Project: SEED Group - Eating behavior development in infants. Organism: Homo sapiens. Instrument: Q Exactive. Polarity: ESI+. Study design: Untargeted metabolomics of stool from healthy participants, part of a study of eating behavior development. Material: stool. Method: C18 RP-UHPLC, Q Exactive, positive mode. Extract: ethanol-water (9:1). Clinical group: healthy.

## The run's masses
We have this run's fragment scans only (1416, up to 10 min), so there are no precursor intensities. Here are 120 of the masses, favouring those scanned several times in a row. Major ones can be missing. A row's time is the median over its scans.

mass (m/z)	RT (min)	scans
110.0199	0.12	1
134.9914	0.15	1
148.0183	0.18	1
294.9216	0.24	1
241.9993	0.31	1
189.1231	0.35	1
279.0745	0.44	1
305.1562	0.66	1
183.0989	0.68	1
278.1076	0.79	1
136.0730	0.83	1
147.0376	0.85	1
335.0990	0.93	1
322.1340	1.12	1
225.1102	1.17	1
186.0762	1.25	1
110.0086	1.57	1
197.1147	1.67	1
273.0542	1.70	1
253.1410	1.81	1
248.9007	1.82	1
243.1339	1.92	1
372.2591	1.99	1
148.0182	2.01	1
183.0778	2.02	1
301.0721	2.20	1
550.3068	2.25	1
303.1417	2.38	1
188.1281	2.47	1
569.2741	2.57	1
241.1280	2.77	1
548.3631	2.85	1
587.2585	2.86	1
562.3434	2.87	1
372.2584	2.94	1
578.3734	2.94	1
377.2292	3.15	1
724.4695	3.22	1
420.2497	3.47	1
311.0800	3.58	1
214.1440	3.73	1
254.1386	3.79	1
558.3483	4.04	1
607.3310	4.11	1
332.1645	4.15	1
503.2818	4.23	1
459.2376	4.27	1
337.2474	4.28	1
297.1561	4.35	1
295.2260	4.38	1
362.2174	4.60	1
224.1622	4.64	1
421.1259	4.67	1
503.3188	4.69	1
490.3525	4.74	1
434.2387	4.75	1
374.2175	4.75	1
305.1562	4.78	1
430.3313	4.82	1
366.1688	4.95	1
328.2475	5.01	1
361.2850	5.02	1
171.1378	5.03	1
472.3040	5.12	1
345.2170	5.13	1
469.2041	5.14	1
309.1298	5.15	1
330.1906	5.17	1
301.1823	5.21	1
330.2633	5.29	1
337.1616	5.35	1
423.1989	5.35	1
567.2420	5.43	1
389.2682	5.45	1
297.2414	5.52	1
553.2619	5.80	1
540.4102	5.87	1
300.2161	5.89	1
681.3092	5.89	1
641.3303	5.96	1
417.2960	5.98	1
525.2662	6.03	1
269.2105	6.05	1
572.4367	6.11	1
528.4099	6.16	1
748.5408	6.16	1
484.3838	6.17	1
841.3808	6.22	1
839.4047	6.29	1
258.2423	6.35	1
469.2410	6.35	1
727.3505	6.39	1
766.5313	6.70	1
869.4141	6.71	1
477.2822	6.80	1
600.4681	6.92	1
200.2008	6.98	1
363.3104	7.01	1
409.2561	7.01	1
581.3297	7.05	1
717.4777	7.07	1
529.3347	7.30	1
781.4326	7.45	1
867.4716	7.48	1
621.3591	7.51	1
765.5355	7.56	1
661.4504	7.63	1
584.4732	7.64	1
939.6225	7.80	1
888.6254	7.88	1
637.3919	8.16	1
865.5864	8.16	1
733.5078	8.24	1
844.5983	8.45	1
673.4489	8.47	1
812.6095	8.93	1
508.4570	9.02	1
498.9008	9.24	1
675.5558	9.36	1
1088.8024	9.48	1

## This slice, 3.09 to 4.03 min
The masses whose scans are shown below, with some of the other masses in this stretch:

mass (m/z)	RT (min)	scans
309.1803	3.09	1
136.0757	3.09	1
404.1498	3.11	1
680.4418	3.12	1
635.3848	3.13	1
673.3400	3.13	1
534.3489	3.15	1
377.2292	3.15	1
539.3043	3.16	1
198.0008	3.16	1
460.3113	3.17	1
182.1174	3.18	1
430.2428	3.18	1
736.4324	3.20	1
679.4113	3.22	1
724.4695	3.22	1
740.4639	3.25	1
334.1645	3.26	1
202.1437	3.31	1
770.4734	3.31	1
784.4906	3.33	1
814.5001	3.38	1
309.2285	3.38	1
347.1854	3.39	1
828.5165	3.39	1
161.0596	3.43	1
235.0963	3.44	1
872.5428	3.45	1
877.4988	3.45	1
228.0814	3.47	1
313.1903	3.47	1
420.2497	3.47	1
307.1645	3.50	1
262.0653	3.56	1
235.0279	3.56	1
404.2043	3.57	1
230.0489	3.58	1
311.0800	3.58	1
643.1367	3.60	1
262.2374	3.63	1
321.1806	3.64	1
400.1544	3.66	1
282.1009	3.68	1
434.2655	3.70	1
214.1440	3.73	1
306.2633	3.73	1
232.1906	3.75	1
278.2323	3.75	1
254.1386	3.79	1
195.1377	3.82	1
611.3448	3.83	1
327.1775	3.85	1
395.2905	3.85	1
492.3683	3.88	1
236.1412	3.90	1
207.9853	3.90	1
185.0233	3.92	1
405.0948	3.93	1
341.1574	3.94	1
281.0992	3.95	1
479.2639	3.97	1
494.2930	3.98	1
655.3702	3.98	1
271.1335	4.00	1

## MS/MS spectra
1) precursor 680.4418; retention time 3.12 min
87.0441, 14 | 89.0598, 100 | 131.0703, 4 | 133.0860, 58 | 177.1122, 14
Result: Fragments: 177.1122 C8H17O4+, 89.0598 C4H9O2+, 87.0441 C4H7O2+. Likely formula C30H62O15 ([M+NH4]+, ion C30H66NO15+). Likely class: Organooxygen compounds.
Ranked candidates for C30H62O15 [M+NH4]+:
CCOCCOCCOCCOCCOCCOCCOCCOCCOCCOCCOCCOCCOCCOCCO 0.43
OCCOCCOCCOCCOCCOCCOCCCCOCCOCCOCCOCCOCCOCCOCCO 0.17
none of these 0.40

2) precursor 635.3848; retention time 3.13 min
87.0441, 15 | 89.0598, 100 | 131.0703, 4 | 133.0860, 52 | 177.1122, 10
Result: [M+H]+ of C28H58O15, probably HO-PEG14-OH, OCCOCCOCCOCCOCCOCCOCCOCCOCCOCCOCCOCCOCCOCCO. Likely class: Organooxygen compounds.
Ranked candidates for C28H58O15 [M+H]+:
HO-PEG14-OH, OCCOCCOCCOCCOCCOCCOCCOCCOCCOCCOCCOCCOCCOCCO 0.83
none of these 0.17

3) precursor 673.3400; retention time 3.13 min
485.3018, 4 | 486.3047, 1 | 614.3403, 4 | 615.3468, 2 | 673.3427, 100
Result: Comes out with scan 2, and the two masses fit one molecule, C28H58O15, as [M+H]+ there and [M+K]+ here. The ion is then C28H58KO15+.

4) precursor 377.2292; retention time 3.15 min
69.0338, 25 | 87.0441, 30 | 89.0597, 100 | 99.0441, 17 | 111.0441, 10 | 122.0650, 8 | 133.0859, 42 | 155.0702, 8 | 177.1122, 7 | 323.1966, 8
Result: Low-mass fragments fit 111.0441 C6H7O2+, 99.0441 C5H7O2+, 89.0597 C4H9O2+, 87.0441 C4H7O2+, 69.0338 C4H5O+.

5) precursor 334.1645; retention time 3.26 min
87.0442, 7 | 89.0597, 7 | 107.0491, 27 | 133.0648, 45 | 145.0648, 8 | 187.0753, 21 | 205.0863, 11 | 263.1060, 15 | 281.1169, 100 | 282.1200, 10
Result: Peaks explained: 281.1169 C18H17O3+, 133.0648 C9H9O+, 107.0491 C7H7O+. Likely formula C18H20O5 ([M+NH4]+, ion C18H24NO5+).

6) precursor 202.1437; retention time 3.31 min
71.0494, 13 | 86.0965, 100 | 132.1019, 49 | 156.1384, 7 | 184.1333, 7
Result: Fragments: 184.1333 C10H18NO2+, 132.1019 C6H14NO2+, 86.0965 C5H12N+, 71.0494 C4H7O+. Likely formula C10H19NO3 ([M+H]+, ion C10H20NO3+). Likely class: Carboxylic acids and derivatives.

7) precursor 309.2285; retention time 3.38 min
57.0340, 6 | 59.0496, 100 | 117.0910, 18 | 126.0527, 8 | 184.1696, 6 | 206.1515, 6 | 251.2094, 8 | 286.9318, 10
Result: Likely formula C15H32O6 ([M+H]+, ion C15H33O6+). Likely class: Organooxygen compounds.
Ranked candidates for C15H32O6 [M+H]+:
PPG (5), CC(O)COC(C)COC(C)COC(C)COC(C)CO 0.28
CC(O)COCC(C)OC(C)COCC(C)OC(C)CO 0.08
CC(O)COC(C)COCC(C)OCC(C)OCC(C)O 0.04
OCCCOCCCOCCCOCCCOCCCO 0.03
none of these 0.57

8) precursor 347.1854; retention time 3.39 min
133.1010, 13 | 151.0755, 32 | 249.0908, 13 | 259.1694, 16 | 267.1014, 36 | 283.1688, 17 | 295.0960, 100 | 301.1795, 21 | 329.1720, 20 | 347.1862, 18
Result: Elutes with scan 7, and the two masses fit one molecule, C15H32O6, as [M+H]+ there and [M+K]+ here. From this scan alone: Ion formula C20H27O5+; adduct and structure open.

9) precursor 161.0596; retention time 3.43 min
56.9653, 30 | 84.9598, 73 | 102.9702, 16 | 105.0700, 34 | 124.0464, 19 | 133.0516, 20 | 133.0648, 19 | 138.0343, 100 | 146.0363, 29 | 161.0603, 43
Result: Tentative composition C10H9O2+. Some main peaks are unassigned, so the spectrum may be mixed.

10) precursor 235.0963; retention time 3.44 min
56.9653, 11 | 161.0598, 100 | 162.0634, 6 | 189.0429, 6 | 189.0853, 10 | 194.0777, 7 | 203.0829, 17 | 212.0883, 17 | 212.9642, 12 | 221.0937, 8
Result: Likely formula C13H14O4 ([M+H]+, ion C13H15O4+).

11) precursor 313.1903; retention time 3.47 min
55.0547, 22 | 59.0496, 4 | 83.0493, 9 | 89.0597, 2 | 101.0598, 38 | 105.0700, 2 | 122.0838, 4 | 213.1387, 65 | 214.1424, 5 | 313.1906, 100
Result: Peaks explained: 213.1387 C14H17N2+, 101.0598 C5H9O2+, 83.0493 C5H7O+, 55.0547 C4H7+. Tentative composition C19H25N2O2+.

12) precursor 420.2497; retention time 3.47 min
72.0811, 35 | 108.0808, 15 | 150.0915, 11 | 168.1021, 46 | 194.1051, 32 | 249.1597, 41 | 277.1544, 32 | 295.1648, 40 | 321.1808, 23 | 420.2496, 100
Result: Ion formula C22H34N3O5+; adduct and structure open.

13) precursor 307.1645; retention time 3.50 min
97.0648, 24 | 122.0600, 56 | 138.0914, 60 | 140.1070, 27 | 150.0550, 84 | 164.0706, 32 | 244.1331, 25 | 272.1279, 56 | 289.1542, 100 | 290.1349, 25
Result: Ion formula C16H23N2O4+; adduct and structure open.

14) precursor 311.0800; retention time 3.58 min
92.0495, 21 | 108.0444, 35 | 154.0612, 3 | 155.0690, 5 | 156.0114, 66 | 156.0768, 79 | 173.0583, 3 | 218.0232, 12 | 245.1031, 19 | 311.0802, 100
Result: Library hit: Sulfadimethoxine; C12H14N4O4S; [M+H]+; COc1cc(NS(=O)(=O)c2ccc(N)cc2)nc(OC)n1. Alternative with the same formula: Sulfadoxine (COc1ncnc(NS(=O)(=O)c2ccc(N)cc2)c1OC). Belongs to Benzene and substituted derivatives.

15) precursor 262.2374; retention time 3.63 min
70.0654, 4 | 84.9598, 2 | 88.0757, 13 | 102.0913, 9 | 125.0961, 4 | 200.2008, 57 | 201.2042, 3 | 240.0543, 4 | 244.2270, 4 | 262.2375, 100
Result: Ion formula C14H32NO3+; adduct and structure open. Likely class: Organonitrogen compounds.

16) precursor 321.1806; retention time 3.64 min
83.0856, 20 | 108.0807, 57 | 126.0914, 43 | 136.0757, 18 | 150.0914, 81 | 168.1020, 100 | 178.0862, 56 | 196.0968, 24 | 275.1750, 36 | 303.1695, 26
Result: Ion formula C17H25N2O4+; adduct and structure open.

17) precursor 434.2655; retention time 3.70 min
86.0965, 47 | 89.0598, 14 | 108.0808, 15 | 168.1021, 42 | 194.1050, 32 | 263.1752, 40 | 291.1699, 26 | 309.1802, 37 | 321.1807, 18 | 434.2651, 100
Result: Fragments: 309.1802 C16H25N2O4+, 263.1752 C15H23N2O2+, 168.1021 C9H14NO2+, 86.0965 C5H12N+. Ion formula C23H36N3O5+; adduct and structure open.

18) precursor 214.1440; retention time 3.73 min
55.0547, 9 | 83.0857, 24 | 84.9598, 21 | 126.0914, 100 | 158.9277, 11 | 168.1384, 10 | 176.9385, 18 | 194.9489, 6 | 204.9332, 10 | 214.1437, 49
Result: Ion formula C11H20NO3+; adduct and structure open.

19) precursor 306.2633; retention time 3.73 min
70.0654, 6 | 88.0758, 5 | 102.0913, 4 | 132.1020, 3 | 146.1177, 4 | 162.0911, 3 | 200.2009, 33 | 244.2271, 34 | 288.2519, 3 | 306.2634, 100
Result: Assigned ions: 244.2271 C14H30NO2+, 200.2009 C12H26NO+, 70.0654 C4H8N+. Ion formula C16H36NO4+; adduct and structure open.

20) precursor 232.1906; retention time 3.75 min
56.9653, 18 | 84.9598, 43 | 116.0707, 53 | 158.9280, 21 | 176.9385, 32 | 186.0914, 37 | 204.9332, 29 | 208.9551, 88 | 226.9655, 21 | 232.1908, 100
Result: Tentative composition C12H26NO3+. Some main peaks are unassigned, so the spectrum may be mixed.

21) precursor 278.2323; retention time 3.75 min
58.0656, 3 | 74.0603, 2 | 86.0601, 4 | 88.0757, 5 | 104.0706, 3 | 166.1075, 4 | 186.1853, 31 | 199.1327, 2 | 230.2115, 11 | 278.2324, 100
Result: Assigned ions: 230.2115 C13H28NO2+, 186.1853 C11H24NO+, 166.1075 C6H16NO4+, 88.0757 C4H10NO+, 86.0601 C4H8NO+, 58.0656 C3H8N+. Ion formula C14H32NO4+; adduct and structure open. Likely class: Organonitrogen compounds.

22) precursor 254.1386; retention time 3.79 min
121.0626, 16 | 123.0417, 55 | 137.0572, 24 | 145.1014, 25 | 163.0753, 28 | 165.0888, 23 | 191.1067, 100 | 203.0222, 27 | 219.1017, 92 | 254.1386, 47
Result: [M+NH4]+ of C13H16O4; a weak lead is Ibuprofen carboxy acid, CC(Cc1ccc(C(C)C(=O)O)cc1)C(=O)O or something close to it.
Ranked candidates for C13H16O4 [M+NH4]+:
Ibuprofen carboxy acid, CC(Cc1ccc(C(C)C(=O)O)cc1)C(=O)O 0.26
none of these 0.74

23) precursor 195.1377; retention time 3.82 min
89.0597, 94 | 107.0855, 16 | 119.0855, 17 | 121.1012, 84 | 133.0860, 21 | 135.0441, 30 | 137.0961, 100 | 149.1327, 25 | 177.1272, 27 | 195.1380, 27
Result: Ion formula C12H19O2+; adduct and structure open.

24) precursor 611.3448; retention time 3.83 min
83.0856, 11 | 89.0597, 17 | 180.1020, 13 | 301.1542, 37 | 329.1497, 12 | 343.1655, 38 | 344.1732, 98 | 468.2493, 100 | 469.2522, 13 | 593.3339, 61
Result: Likely formula C33H46N4O7 ([M+H]+, ion C33H47N4O7+). Likely class: Tetrapyrroles and derivatives.

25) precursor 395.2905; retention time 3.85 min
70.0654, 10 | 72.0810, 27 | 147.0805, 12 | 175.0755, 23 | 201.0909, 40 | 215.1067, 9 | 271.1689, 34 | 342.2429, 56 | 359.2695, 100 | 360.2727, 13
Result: Likely formula C22H38N2O4 ([M+H]+, ion C22H39N2O4+).

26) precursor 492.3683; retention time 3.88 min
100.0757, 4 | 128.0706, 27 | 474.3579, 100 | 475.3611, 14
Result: Likely formula C29H49NO5 ([M+H]+, ion C29H50NO5+). Likely class: Steroids and steroid derivatives.

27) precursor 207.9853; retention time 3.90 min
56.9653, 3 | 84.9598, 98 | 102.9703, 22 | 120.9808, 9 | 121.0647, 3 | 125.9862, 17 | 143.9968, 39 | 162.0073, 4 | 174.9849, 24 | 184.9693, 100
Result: Reads as inorganic or metal-containing ion.

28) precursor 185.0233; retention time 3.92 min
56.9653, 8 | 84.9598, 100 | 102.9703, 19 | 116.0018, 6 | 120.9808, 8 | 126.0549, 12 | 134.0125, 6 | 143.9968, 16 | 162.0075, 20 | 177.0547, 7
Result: Reads as calcium adduct ion (CaC5H9N2O3+).

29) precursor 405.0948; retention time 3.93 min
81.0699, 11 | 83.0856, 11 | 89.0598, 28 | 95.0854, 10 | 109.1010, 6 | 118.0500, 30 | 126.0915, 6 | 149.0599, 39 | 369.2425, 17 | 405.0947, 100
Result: Low-mass fragments fit 118.0500 C4H8NO3+, 95.0854 C7H11+, 89.0598 C4H9O2+, 83.0856 C6H11+, 81.0699 C6H9+.

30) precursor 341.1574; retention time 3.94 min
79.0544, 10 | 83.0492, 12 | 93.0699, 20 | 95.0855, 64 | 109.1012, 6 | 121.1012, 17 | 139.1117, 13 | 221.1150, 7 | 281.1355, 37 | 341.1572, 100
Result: Likely formula C15H26O7 ([M+Na]+, ion C15H26NaO7+).

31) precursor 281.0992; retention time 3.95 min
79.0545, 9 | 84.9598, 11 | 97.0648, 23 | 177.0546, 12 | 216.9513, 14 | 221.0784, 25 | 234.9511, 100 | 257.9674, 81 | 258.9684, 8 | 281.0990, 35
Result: Tentative composition C12H18NaO6+. A better scan would help confirm this. Some main peaks are unassigned, so the spectrum may be mixed.

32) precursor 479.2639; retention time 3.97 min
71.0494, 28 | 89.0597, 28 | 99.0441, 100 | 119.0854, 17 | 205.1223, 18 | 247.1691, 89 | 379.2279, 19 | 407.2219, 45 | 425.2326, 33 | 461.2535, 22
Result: Assigned ions: 407.2219 C26H31O4+, 247.1691 C16H23O2+, 99.0441 C5H7O2+. Ion formula C26H39O8+; adduct and structure open.

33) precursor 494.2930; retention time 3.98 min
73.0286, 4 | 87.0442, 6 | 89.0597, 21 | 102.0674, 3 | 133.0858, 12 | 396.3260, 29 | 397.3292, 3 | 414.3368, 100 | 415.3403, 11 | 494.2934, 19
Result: Assigned ions: 414.3368 C27H44NO2+, 396.3260 C27H42NO+, 87.0442 C4H7O2+. Likely formula C27H43NO5S ([M+H]+, ion C27H44NO5S+).

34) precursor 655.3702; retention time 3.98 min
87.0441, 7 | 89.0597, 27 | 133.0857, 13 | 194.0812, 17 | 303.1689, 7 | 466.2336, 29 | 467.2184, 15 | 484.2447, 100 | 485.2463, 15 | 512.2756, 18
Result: Low-mass fragments fit 89.0597 C4H9O2+, 87.0441 C4H7O2+.

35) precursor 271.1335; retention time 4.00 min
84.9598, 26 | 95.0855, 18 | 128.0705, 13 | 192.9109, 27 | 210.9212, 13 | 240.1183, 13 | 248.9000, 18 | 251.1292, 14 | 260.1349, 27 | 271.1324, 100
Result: Tentative composition C17H19O3+. A better scan would help confirm this. Some main peaks are unassigned, so the spectrum may be mixed.

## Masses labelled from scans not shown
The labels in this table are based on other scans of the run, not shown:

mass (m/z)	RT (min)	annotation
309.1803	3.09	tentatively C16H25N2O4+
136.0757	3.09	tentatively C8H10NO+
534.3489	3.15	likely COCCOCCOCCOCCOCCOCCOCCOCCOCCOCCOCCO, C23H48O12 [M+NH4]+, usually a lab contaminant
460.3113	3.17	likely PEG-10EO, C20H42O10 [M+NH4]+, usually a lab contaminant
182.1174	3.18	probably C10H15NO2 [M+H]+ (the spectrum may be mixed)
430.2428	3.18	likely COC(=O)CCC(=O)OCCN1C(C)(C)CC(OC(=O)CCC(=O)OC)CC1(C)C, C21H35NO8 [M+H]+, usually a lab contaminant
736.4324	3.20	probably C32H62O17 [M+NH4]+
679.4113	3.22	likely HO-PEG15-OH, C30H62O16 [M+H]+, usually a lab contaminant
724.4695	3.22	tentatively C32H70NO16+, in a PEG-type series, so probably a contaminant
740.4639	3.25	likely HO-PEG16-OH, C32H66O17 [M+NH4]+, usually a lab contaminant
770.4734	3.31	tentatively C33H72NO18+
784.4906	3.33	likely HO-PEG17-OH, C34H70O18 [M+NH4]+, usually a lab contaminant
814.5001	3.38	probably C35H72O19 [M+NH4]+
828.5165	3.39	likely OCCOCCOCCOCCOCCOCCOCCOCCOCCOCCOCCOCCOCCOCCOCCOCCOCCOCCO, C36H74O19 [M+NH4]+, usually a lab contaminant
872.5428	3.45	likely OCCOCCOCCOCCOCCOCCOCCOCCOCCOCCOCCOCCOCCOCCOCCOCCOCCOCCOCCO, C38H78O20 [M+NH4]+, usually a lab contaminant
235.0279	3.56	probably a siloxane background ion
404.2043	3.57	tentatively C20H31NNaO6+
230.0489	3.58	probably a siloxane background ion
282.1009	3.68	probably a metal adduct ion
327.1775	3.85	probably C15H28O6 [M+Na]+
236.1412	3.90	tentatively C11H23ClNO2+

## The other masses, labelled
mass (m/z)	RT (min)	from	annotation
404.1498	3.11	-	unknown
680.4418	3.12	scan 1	probably C30H62O15 [M+NH4]+, in a PEG-type series, so probably a contaminant
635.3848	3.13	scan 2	likely HO-PEG14-OH, C28H58O15 [M+H]+, usually a lab contaminant
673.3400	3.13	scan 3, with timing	probably [M+K]+ of the molecule that gives 635.3848 (likely HO-PEG14-OH), usually a lab contaminant
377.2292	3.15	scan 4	unknown
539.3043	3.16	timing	probably [M+Na]+ of the molecule that gives 534.3489 (likely COCCOCCOCCOCCOCCOCCOCCOCCOCCOCCOCCO), usually a lab contaminant
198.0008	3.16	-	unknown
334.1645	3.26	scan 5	probably C18H20O5 [M+NH4]+
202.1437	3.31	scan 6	probably C10H19NO3 [M+H]+
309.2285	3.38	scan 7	probably C15H32O6 [M+H]+
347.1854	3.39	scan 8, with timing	C20H27O5+, though it may just be [M+K]+ of the molecule that gives 309.2285 (C15H32O6)
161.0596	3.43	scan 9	tentatively C10H9O2+ (the spectrum may be mixed)
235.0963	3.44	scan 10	probably C13H14O4 [M+H]+
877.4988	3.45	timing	probably [M+Na]+ of the molecule that gives 872.5428 (C38H78O20), usually a lab contaminant
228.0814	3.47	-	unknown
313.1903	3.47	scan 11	tentatively C19H25N2O2+
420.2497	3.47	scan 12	C22H34N3O5+
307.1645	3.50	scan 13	C16H23N2O4+
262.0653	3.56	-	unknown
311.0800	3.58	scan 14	putatively Sulfadimethoxine or an isomer, C12H14N4O4S [M+H]+, often an added standard
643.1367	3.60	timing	probably [2M+Na]+ of the molecule that gives 311.0800 (putatively Sulfadimethoxine or an isomer), often an added standard
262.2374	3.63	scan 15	C14H32NO3+
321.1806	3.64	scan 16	C17H25N2O4+
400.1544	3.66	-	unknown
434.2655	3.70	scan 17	C23H36N3O5+
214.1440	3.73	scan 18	C11H20NO3+
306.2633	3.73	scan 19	C16H36NO4+
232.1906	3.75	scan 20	tentatively C12H26NO3+ (the spectrum may be mixed)
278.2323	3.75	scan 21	C14H32NO4+
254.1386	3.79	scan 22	tentatively Ibuprofen carboxy acid or an isomer, C13H16O4 [M+NH4]+
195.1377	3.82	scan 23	C12H19O2+
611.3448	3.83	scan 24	probably C33H46N4O7 [M+H]+
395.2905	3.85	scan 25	probably C22H38N2O4 [M+H]+
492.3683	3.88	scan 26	probably C29H49NO5 [M+H]+
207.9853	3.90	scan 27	probably an inorganic or metal-containing ion
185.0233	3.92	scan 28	probably a calcium adduct ion
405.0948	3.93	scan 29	unknown
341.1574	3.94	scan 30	probably C15H26O7 [M+Na]+
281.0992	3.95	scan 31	tentatively C12H18NaO6+ (the spectrum may be mixed)
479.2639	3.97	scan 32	C26H39O8+
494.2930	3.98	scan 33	probably C27H43NO5S [M+H]+
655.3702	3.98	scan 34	unknown
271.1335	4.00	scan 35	tentatively C17H19O3+ (the spectrum may be mixed)

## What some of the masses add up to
- At 3.13 min, 2 masses probably come from one molecule, likely HO-PEG14-OH (C28H58O15), usually a lab contaminant: 635.3848 [M+H]+ and 673.3400 [M+K]+.
- At 3.15 min, 2 masses probably come from one molecule, likely COCCOCCOCCOCCOCCOCCOCCOCCOCCOCCOCCO (C23H48O12), usually a lab contaminant: 534.3489 [M+NH4]+ and 539.3043 [M+Na]+.
- At 3.45 min, 2 masses probably come from one molecule, likely OCCOCCOCCOCCOCCOCCOCCOCCOCCOCCOCCOCCOCCOCCOCCOCCOCCOCCOCCO (C38H78O20), usually a lab contaminant: 872.5428 [M+NH4]+ and 877.4988 [M+Na]+.
- At 3.58 min, 2 masses probably come from one molecule, putatively Sulfadimethoxine or an isomer (C12H14N4O4S), often an added standard: 311.0800 [M+H]+ and 643.1367 [2M+Na]+.